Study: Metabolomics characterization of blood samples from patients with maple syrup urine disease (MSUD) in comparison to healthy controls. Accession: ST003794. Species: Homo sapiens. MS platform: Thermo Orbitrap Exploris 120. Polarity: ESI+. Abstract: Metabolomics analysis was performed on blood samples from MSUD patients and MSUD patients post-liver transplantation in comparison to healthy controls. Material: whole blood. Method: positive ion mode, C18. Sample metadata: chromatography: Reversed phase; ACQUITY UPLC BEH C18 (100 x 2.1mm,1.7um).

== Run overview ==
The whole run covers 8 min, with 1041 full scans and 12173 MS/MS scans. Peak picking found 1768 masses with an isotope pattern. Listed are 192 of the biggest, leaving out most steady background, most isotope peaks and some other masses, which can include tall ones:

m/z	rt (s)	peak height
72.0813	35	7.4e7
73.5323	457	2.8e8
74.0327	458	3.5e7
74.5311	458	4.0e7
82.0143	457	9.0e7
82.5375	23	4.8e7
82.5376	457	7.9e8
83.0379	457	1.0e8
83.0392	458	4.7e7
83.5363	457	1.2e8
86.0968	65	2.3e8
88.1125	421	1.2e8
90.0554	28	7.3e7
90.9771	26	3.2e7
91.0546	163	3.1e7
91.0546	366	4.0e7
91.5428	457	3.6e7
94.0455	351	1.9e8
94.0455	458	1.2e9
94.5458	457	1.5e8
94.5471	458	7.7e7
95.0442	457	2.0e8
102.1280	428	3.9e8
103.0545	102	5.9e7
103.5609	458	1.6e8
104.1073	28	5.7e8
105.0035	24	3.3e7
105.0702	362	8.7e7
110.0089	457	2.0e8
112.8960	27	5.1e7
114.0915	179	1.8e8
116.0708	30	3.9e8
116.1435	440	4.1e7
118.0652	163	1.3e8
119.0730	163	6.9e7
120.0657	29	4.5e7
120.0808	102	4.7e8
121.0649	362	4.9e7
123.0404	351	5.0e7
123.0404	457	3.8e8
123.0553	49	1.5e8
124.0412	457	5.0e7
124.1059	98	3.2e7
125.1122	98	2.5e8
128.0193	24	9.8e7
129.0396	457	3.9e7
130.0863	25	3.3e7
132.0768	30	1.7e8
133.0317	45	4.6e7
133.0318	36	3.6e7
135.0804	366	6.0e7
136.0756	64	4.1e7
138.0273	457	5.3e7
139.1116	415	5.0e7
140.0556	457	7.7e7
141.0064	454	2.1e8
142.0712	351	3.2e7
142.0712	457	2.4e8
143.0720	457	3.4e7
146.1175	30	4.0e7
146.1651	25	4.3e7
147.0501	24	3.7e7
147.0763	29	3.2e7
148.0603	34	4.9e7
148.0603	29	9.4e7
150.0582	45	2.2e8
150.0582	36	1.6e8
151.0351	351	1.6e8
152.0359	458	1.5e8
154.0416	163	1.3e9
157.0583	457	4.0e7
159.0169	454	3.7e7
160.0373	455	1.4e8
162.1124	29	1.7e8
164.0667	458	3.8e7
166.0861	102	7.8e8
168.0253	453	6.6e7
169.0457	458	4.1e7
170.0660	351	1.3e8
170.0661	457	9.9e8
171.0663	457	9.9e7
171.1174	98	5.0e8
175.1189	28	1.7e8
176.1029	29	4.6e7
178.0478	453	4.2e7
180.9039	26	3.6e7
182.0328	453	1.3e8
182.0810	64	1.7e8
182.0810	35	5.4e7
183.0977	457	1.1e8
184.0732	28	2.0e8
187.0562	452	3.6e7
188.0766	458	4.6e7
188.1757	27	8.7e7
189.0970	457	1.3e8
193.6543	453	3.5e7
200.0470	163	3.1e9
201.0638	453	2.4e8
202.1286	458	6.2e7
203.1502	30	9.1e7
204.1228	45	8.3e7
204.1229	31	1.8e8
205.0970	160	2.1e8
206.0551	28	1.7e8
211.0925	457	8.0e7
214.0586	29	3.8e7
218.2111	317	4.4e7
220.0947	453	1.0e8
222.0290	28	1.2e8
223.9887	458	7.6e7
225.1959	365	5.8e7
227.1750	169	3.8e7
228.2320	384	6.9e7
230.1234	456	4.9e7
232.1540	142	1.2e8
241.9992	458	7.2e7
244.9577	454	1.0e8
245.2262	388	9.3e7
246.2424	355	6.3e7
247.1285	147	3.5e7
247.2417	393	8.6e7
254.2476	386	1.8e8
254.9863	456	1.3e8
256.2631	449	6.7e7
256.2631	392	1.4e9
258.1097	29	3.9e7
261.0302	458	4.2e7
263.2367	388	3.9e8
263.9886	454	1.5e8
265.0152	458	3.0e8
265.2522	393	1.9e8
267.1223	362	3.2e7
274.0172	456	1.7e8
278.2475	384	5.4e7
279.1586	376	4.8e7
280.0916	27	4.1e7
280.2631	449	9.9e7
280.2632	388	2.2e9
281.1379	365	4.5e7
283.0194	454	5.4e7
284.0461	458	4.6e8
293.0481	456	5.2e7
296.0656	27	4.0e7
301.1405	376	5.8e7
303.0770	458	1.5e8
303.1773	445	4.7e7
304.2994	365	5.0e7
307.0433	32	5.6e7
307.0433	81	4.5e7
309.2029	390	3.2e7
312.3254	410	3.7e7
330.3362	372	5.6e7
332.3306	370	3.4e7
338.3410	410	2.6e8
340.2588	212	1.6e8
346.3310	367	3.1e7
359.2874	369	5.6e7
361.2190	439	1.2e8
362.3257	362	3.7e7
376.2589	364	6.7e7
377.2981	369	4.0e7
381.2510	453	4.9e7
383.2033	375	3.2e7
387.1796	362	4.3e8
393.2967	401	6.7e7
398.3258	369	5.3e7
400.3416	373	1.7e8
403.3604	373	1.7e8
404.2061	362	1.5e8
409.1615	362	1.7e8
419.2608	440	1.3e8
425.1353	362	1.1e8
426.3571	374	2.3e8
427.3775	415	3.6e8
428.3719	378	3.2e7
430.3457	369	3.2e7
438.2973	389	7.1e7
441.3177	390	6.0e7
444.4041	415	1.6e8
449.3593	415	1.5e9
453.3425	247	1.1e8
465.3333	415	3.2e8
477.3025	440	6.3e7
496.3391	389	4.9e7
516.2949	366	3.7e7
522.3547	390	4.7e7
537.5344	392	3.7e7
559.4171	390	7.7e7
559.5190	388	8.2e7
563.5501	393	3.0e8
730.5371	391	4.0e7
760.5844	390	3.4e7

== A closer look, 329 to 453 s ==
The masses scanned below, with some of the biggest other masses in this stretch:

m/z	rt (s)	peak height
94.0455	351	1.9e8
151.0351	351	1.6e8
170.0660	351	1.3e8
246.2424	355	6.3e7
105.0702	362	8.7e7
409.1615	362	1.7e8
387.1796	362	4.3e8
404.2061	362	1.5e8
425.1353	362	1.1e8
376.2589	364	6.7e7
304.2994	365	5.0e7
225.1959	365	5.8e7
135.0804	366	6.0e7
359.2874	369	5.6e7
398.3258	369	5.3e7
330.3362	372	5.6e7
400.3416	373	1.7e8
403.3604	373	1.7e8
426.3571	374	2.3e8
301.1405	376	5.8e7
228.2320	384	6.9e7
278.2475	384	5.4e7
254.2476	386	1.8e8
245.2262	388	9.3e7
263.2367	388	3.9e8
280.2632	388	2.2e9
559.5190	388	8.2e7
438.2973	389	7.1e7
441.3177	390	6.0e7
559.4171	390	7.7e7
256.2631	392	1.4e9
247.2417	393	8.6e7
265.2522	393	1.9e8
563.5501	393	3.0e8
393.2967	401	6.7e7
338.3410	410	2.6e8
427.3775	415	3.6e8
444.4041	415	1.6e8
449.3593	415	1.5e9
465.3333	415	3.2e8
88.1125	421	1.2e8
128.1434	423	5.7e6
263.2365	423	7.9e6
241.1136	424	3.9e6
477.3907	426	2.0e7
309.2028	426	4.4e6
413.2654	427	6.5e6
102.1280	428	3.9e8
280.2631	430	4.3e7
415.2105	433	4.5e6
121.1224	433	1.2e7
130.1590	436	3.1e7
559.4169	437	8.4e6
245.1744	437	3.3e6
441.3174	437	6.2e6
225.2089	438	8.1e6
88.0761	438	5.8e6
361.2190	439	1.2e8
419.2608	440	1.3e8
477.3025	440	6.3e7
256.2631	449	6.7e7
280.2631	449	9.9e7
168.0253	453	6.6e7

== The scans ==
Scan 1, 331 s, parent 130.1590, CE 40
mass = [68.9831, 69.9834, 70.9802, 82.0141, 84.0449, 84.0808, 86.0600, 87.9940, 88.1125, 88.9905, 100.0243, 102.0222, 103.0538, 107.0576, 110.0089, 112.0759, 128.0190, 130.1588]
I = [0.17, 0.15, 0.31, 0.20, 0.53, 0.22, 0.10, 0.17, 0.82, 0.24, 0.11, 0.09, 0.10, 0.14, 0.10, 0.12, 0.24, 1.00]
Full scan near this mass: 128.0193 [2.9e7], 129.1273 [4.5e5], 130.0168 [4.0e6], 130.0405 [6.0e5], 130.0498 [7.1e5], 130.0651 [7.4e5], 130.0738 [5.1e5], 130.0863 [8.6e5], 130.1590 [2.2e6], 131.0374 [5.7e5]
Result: Tentative composition C8H20N+. The spectrum may be mixed.

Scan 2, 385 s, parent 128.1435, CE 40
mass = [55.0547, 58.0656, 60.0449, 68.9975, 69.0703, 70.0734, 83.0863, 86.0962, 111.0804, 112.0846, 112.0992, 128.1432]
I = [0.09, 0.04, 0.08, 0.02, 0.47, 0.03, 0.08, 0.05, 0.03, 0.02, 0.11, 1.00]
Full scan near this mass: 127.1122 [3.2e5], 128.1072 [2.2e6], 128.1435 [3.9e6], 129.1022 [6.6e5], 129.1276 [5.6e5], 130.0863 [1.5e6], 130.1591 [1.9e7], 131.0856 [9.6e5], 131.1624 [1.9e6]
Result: Ion C8H18N+, likely [M+H]+ of C8H17N; structure open. (p = 0.99).
Fragment ions: 55.0547: C4H7+ (loss of C4H11N) | 58.0656: C3H8N+ (loss of C5H10) | 69.0703: C5H9+ (loss of C3H9N) | 83.0863: C6H11+ (loss of C2H7N) | 86.0962: C5H12N+ (loss of C3H6) | 128.1432: C8H18N+ (precursor)

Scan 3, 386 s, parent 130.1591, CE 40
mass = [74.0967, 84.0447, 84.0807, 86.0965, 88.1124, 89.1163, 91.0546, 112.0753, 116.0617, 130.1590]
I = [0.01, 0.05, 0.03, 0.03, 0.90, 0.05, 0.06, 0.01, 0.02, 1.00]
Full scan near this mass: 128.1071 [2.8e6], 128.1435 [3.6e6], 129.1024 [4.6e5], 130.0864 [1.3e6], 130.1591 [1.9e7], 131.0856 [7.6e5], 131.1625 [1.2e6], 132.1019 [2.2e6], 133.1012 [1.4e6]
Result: Ion formula C8H20N+; adduct and structure open. (p = 1.00). Class: Organonitrogen compounds.
Fragment ions: 88.1124: C5H14N+ (loss of C3H6) | 130.1590: C8H20N+ (precursor)

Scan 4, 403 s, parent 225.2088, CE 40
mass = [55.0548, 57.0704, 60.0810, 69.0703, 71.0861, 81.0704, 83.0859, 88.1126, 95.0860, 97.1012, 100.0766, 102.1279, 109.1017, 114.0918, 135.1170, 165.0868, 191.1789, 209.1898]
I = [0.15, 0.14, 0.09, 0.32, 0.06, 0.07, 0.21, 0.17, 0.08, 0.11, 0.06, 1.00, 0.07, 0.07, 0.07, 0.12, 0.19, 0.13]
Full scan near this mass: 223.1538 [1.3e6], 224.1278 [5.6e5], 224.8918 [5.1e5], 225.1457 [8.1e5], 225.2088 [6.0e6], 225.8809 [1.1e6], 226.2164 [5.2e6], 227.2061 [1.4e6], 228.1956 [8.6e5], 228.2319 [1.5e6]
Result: By mass alone: 102.1279 C6H16N+, 88.1126 C5H14N+, 60.0810 C3H10N+.

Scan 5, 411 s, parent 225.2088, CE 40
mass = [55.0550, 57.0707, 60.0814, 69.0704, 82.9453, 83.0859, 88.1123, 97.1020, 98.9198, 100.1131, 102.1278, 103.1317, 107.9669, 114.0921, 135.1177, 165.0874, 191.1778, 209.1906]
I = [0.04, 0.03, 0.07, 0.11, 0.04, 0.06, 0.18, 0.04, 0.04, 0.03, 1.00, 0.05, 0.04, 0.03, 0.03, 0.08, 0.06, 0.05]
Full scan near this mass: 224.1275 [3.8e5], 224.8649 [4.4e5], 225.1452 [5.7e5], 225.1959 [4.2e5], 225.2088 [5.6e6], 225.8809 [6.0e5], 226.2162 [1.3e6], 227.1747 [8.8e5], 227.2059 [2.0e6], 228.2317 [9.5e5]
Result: By mass alone: 102.1278 C6H16N+, 88.1123 C5H14N+, 60.0814 C3H10N+.

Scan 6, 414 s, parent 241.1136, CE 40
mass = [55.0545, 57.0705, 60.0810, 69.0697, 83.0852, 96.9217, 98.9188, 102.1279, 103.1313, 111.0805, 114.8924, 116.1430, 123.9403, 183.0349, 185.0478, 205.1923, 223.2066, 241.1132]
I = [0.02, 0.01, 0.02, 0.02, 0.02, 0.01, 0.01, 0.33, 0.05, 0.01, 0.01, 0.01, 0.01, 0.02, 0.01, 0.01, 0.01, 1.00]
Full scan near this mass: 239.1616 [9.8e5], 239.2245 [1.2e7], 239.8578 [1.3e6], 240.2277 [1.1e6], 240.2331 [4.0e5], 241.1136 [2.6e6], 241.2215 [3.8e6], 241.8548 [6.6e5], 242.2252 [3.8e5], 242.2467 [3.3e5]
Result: By mass alone: 83.0852 C6H11+, 60.0810 C3H10N+. The spectrum may be mixed.

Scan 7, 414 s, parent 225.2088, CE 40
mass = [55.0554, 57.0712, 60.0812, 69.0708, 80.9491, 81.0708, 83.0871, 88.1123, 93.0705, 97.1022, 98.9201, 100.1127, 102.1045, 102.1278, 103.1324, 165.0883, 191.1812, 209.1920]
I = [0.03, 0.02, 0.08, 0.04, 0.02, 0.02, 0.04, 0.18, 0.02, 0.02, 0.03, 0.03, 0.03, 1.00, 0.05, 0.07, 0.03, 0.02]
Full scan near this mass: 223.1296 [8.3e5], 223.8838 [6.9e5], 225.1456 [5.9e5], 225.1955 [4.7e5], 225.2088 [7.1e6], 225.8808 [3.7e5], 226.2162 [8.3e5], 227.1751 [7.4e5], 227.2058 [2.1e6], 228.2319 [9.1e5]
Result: By mass alone: 102.1278 C6H16N+, 88.1123 C5H14N+, 60.0812 C3H10N+.

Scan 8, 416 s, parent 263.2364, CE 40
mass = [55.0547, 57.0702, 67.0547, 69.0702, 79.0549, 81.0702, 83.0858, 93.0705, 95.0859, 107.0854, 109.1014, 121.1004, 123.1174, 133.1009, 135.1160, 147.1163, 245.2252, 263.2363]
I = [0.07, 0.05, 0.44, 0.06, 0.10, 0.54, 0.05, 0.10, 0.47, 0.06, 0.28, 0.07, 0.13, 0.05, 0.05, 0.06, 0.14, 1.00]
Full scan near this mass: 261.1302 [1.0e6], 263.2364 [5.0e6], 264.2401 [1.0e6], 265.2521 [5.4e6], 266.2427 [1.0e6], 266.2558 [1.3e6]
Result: Ion formula C18H31O+; adduct and structure open. (p = 1.00).
Fragment ions: 55.0547: C4H7+ | 57.0702: C4H9+ | 67.0547: C5H7+ | 69.0702: C5H9+ | 79.0549: C6H7+ | 81.0702: C6H9+ | 83.0858: C6H11+ | 93.0705: C7H9+ | 95.0859: C7H11+ | 107.0854: C8H11+ | 109.1014: C8H13+ | 121.1004: C9H13+ | 123.1174: C9H15+ | 133.1009: C10H13+ | 147.1163: C11H15+ | 263.2363: C18H31O+ (precursor)

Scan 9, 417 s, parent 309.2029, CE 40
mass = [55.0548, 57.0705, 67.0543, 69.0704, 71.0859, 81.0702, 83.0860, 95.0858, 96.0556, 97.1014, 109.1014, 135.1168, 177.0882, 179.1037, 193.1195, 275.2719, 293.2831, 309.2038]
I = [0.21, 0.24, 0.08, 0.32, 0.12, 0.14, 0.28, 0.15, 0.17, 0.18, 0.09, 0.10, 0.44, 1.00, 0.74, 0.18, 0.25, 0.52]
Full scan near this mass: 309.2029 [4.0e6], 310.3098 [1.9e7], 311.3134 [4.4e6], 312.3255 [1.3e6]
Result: Tentative composition C16H30NaO4+. This spectrum alone may not be enough to confirm it. (p = 0.74).
Fragment ions: 55.0548: C4H7+ | 57.0705: C4H9+ | 67.0543: C5H7+ | 69.0704: C5H9+ | 71.0859: C5H11+ | 81.0702: C6H9+ | 83.0860: C6H11+ | 95.0858: C7H11+ | 97.1014: C7H13+ | 109.1014: C8H13+ | 135.1168: C10H15+ | 177.0882: C9H14NaO2+ | 179.1037: C9H16NaO2+ | 193.1195: C10H18NaO2+ | 309.2038: C16H30NaO4+ (precursor)

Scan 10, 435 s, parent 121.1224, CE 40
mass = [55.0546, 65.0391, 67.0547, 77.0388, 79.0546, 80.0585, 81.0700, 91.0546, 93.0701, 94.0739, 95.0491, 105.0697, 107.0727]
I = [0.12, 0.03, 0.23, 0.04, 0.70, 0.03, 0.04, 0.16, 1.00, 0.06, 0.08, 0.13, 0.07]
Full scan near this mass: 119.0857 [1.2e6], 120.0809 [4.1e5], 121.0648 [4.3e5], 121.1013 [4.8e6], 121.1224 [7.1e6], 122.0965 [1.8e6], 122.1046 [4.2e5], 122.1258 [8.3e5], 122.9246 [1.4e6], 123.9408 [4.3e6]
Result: Unassigned.

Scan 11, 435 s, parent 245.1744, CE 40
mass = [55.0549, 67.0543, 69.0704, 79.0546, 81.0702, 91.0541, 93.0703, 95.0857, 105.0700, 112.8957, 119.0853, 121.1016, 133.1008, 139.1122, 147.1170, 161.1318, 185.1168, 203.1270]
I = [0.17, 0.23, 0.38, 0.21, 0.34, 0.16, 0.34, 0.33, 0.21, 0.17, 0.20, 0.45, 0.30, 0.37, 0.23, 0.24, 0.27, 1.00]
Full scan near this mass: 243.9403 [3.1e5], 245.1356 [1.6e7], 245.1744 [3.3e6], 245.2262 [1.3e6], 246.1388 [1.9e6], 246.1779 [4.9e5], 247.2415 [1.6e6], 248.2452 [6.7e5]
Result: Ion C13H25O4+, likely [M+H]+ of C13H24O4; structure open. (p = 0.93) The spectrum may be mixed.
Fragment ions: 55.0549: C4H7+ | 67.0543: C5H7+ | 69.0704: C5H9+ | 79.0546: C6H7+ | 81.0702: C6H9+ | 91.0541: C7H7+ | 93.0703: C7H9+ | 95.0857: C7H11+ | 105.0700: C8H9+ | 119.0853: C9H11+ | 121.1016: C9H13+ | 133.1008: C10H13+ | 139.1122: C9H15O+ | 147.1170: C11H15+ | 161.1318: C12H17+ | 185.1168: C10H17O3+ (loss of C3H8O)

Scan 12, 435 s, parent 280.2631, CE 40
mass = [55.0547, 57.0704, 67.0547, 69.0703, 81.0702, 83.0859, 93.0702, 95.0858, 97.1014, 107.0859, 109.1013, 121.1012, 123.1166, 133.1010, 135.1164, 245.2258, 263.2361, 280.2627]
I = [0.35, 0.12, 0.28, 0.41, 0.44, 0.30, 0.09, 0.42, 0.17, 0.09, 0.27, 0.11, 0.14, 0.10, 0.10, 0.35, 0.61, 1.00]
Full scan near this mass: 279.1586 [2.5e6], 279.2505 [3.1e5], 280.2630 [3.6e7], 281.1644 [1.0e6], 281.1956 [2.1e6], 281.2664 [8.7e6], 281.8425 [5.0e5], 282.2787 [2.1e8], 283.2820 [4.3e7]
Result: Ion formula C18H34NO+; adduct and structure open. (p = 1.00).
Fragment ions: 55.0547: C4H7+ | 57.0704: C4H9+ | 67.0547: C5H7+ | 69.0703: C5H9+ | 81.0702: C6H9+ | 83.0859: C6H11+ | 93.0702: C7H9+ | 95.0858: C7H11+ | 97.1014: C7H13+ | 107.0859: C8H11+ | 109.1013: C8H13+ | 121.1012: C9H13+ | 123.1166: C9H15+ | 133.1010: C10H13+ | 135.1164: C10H15+ | 245.2258: C18H29+ (loss of H2O + NH3) | 280.2627: C18H34NO+ (precursor)

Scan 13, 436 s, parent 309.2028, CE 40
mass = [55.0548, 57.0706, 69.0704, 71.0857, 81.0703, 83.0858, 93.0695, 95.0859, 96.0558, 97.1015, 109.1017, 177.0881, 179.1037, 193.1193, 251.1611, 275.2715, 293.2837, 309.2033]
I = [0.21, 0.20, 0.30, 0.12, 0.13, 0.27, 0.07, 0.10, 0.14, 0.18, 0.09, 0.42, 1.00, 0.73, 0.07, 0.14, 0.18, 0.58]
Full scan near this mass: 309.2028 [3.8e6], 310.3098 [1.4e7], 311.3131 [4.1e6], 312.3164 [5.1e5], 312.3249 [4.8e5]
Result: Tentative composition C16H30NaO4+. This spectrum alone may not be enough to confirm it. (p = 0.69).
Fragment ions: 55.0548: C4H7+ | 57.0706: C4H9+ | 69.0704: C5H9+ | 71.0857: C5H11+ | 81.0703: C6H9+ | 83.0858: C6H11+ | 93.0695: C7H9+ | 95.0859: C7H11+ | 97.1015: C7H13+ | 109.1017: C8H13+ | 177.0881: C9H14NaO2+ | 179.1037: C9H16NaO2+ | 193.1193: C10H18NaO2+ | 309.2033: C16H30NaO4+ (precursor)

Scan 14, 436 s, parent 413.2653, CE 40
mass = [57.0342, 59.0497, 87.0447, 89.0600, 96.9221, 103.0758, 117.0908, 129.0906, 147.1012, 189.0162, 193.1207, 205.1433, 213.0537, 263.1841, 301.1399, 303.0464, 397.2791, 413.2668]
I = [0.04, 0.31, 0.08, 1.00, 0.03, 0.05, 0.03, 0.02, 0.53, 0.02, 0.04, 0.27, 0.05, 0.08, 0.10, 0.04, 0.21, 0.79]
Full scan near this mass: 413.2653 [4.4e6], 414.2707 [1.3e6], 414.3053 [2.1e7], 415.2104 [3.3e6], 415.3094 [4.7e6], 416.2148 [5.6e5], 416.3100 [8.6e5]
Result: By mass alone: 89.0600 C4H9O2+, 87.0447 C4H7O2+, 59.0497 C3H7O+. Often a marker: 89.0600 (polyethylene glycol unit); isomers are possible. Candidate ion formulas, none certain: C24H38NaO4+, score 0.15.

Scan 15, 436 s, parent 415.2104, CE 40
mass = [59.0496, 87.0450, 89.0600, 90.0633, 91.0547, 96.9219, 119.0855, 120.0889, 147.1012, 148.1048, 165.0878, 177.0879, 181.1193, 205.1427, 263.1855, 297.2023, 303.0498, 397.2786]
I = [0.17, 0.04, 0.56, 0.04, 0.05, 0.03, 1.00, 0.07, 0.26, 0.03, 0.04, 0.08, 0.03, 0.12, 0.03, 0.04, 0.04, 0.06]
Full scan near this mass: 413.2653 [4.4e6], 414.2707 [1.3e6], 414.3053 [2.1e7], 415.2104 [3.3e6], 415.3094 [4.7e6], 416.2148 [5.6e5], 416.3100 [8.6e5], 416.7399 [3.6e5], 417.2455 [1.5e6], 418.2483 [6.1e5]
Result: Tentative composition C24H31O6+. (p = 0.78) The spectrum may be mixed.
Fragment ions: 59.0496: C3H7O+ | 87.0450: C4H7O2+ | 91.0547: C7H7+ | 119.0855: C9H11+ | 147.1012: C7H15O3+ | 205.1427: C10H21O4+

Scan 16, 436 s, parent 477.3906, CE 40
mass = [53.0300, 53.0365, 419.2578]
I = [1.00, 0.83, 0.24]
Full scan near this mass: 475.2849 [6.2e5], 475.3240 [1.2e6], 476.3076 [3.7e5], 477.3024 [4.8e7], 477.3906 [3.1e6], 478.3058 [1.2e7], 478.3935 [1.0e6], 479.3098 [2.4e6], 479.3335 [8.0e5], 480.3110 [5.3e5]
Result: Ion formula C28H54NaO4+; adduct and structure open. This ion alone may not settle the call. The spectrum may be mixed.

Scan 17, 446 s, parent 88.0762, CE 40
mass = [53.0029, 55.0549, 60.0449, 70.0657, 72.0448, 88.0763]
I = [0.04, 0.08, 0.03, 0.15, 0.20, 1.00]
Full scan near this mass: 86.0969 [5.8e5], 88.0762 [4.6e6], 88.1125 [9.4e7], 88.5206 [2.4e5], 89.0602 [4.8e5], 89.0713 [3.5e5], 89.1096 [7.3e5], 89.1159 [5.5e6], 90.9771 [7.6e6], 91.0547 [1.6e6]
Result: Ion C4H10NO+, likely [M+H]+ of C4H9NO; structure open. (p = 0.87) The spectrum may be mixed.
Fragment ions: 60.0449: C2H6NO+ (loss of C2H4) | 70.0657: C4H8N+ (loss of H2O) | 72.0448: C3H6NO+ (loss of CH4) | 88.0763: C4H10NO+ (precursor)
Ranked candidates for C4H9NO [M+H]+: Butyramide, CCCC(N)=O: 18% | Dimethylacetamide, CC(=O)N(C)C: 15% | Isobutyramide, CC(C)C(N)=O: 6% | 3-aminobut-3-en-1-ol, C=C(N)CCO: 6% | none of these: 55%

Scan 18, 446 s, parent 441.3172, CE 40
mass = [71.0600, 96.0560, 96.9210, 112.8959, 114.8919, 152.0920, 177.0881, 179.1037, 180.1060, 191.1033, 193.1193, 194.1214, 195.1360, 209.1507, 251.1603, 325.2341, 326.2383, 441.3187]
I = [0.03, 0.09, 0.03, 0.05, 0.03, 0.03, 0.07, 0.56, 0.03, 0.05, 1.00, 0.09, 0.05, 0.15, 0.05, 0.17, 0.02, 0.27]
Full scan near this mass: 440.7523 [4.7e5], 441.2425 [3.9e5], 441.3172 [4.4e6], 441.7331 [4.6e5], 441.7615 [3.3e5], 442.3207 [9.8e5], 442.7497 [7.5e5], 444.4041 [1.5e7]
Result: By mass alone: 96.0560 C4H6N3+. Candidate ion formulas, none certain: C21H41N6O4+, score 0.14.

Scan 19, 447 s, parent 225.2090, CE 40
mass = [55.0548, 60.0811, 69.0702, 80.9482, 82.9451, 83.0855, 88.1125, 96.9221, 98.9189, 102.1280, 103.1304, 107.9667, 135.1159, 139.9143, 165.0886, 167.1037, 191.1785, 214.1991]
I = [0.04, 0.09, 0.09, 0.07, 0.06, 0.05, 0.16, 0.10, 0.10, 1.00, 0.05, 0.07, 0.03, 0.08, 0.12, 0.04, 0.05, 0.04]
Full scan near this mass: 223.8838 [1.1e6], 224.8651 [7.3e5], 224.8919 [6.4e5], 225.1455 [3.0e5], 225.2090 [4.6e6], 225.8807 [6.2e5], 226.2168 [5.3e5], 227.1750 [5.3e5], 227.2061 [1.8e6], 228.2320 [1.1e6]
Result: By mass alone: 102.1280 C6H16N+, 88.1125 C5H14N+, 60.0811 C3H10N+.

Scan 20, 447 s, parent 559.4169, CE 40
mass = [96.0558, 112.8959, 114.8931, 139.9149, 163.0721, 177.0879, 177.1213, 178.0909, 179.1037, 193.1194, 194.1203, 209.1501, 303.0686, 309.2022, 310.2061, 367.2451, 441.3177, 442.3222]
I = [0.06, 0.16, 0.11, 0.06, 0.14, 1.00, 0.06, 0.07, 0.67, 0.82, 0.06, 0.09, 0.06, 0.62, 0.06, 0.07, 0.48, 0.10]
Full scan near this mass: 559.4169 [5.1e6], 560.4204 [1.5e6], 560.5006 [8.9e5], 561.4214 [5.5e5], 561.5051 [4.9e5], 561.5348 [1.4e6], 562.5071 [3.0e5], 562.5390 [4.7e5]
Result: By mass alone: 96.0558 C4H6N3+. Candidate ion formulas, none certain: C27H55N6O6+, score 0.10.

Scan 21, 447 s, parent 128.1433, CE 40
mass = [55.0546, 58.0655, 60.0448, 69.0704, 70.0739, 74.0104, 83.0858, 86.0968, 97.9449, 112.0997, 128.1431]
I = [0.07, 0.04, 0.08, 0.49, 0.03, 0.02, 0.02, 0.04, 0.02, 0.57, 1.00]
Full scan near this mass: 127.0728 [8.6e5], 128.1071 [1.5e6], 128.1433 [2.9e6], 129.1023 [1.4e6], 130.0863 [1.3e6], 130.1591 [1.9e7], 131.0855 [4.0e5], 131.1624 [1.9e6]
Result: Ion formula C8H18N+; adduct and structure open.

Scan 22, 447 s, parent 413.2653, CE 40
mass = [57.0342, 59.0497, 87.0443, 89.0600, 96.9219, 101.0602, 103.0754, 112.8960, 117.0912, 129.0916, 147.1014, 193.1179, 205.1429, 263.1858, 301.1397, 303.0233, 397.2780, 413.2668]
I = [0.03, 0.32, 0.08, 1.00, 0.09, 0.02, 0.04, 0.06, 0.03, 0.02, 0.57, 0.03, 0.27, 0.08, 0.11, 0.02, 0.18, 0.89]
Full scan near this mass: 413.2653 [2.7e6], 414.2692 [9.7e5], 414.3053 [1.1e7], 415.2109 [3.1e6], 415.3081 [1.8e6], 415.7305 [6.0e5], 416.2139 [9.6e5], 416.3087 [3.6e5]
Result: By mass alone: 147.1014 C7H15O3+, 89.0600 C4H9O2+, 87.0443 C4H7O2+, 59.0497 C3H7O+. Often a marker: 89.0600 (polyethylene glycol unit); isomers are possible.

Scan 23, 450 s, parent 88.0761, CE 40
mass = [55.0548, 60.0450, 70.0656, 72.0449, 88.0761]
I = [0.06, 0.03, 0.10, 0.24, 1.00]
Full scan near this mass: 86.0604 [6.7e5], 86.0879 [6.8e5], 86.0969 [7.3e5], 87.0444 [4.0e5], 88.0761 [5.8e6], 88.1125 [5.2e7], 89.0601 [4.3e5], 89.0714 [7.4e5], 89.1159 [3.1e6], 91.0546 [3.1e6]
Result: Ion C4H10NO+, likely [M+H]+ of C4H9NO; structure open. (p = 0.88) The spectrum may be mixed.
Fragment ions: 60.0450: C2H6NO+ (loss of C2H4) | 70.0656: C4H8N+ (loss of H2O) | 72.0449: C3H6NO+ (loss of CH4) | 88.0761: C4H10NO+ (precursor)
Ranked candidates for C4H9NO [M+H]+: Butyramide, CCCC(N)=O: 18% | Dimethylacetamide, CC(=O)N(C)C: 15% | Isobutyramide, CC(C)C(N)=O: 6% | 3-aminobut-3-en-1-ol, C=C(N)CCO: 6% | none of these: 55%

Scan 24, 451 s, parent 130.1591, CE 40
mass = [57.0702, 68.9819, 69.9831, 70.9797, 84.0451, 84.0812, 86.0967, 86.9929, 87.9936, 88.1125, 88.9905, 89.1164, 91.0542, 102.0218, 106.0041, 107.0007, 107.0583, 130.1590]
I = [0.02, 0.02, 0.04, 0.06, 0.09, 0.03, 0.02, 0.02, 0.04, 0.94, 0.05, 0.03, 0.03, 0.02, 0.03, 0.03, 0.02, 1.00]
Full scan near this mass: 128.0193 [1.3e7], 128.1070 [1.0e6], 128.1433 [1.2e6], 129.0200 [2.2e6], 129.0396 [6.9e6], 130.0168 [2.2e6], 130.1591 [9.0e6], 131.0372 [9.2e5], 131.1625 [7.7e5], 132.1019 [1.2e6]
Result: Tentative composition C8H20N+. This spectrum alone may not be enough to confirm it. (p = 0.84).
Fragment ions: 88.1125: C5H14N+ (loss of C3H6) | 130.1590: C8H20N+ (precursor)

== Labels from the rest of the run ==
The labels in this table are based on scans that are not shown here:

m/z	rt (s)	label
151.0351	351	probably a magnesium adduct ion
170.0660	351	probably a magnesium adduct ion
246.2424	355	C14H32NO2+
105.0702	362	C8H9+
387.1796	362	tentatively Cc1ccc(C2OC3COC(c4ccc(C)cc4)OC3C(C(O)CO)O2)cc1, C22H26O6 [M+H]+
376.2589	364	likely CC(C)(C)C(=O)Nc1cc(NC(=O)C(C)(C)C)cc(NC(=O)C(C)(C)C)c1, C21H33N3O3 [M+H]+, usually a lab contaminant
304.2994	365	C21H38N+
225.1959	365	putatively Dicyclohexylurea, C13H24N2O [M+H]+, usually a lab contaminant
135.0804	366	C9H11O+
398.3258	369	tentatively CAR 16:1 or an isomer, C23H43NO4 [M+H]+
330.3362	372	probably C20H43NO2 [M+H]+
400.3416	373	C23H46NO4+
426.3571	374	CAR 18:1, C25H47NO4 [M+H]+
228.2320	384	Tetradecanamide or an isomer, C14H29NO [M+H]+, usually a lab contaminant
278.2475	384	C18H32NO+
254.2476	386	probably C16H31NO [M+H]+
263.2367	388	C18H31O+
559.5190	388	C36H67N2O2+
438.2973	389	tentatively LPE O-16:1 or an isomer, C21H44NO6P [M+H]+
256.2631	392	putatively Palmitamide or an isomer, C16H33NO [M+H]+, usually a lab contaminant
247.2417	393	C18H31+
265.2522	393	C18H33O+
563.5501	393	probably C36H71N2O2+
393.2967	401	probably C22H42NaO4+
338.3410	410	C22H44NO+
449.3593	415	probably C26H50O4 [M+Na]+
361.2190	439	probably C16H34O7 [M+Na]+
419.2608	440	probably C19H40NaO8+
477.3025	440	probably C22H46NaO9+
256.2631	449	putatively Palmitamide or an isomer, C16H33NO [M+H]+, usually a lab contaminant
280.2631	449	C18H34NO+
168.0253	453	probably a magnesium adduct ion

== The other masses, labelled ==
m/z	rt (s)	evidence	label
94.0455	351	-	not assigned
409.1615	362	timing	probably [M+Na]+ of the molecule that gives 387.1796 (C22H26O6)
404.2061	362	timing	probably [M+NH4]+ of the molecule that gives 387.1796 (C22H26O6)
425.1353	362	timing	probably [M+K]+ of the molecule that gives 387.1796 (C22H26O6)
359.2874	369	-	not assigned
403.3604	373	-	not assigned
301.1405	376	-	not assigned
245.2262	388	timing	probably [M+H-H2O]+ of the molecule that gives 263.2367 (C18H30O)
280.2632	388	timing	probably [M+NH4]+ of the molecule that gives 263.2367 (C18H30O)
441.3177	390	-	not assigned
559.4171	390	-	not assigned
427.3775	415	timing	probably [M+H]+ of the molecule that gives 449.3593 (C26H50O4)
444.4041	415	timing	probably [M+NH4]+ of the molecule that gives 449.3593 (C26H50O4)
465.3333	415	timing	probably [M+K]+ of the molecule that gives 449.3593 (C26H50O4)
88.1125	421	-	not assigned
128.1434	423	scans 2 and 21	probably C8H17N [M+H]+
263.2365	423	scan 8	C18H31O+
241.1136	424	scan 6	not assigned
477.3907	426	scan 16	probably C28H54NaO4+ (the spectrum may be mixed)
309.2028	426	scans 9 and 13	tentatively C16H30NaO4+
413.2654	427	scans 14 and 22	not assigned
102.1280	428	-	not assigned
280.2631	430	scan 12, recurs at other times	C18H34NO+ (perhaps background, or a peak's tail)
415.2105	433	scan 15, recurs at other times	tentatively C24H31O6+ (the spectrum may be mixed) (perhaps background, or a peak's tail)
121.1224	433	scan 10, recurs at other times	not assigned (perhaps background, or a peak's tail)
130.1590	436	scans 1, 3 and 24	tentatively C8H20N+ (the spectrum may be mixed)
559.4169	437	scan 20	not assigned
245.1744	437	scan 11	probably C13H24O4 [M+H]+ (the spectrum may be mixed)
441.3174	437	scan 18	not assigned
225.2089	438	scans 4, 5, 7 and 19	not assigned
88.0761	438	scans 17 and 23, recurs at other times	probably C4H9NO [M+H]+ (the spectrum may be mixed) (perhaps background, or a peak's tail)

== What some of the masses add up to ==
- At 362 s, 4 masses probably come from one molecule, tentatively Cc1ccc(C2OC3COC(c4ccc(C)cc4)OC3C(C(O)CO)O2)cc1 (C22H26O6): 387.1796 [M+H]+, 409.1615 [M+Na]+, 404.2061 [M+NH4]+ and 425.1353 [M+K]+.
- At 388 s, 3 masses probably come from one molecule, C18H30O: 263.2367 [M+H]+, 280.2632 [M+NH4]+ and 245.2262 [M+H-H2O]+.
- At 415 s, 4 masses probably come from one molecule, C26H50O4: 449.3593 [M+Na]+, 427.3775 [M+H]+, 444.4041 [M+NH4]+ and 465.3333 [M+K]+.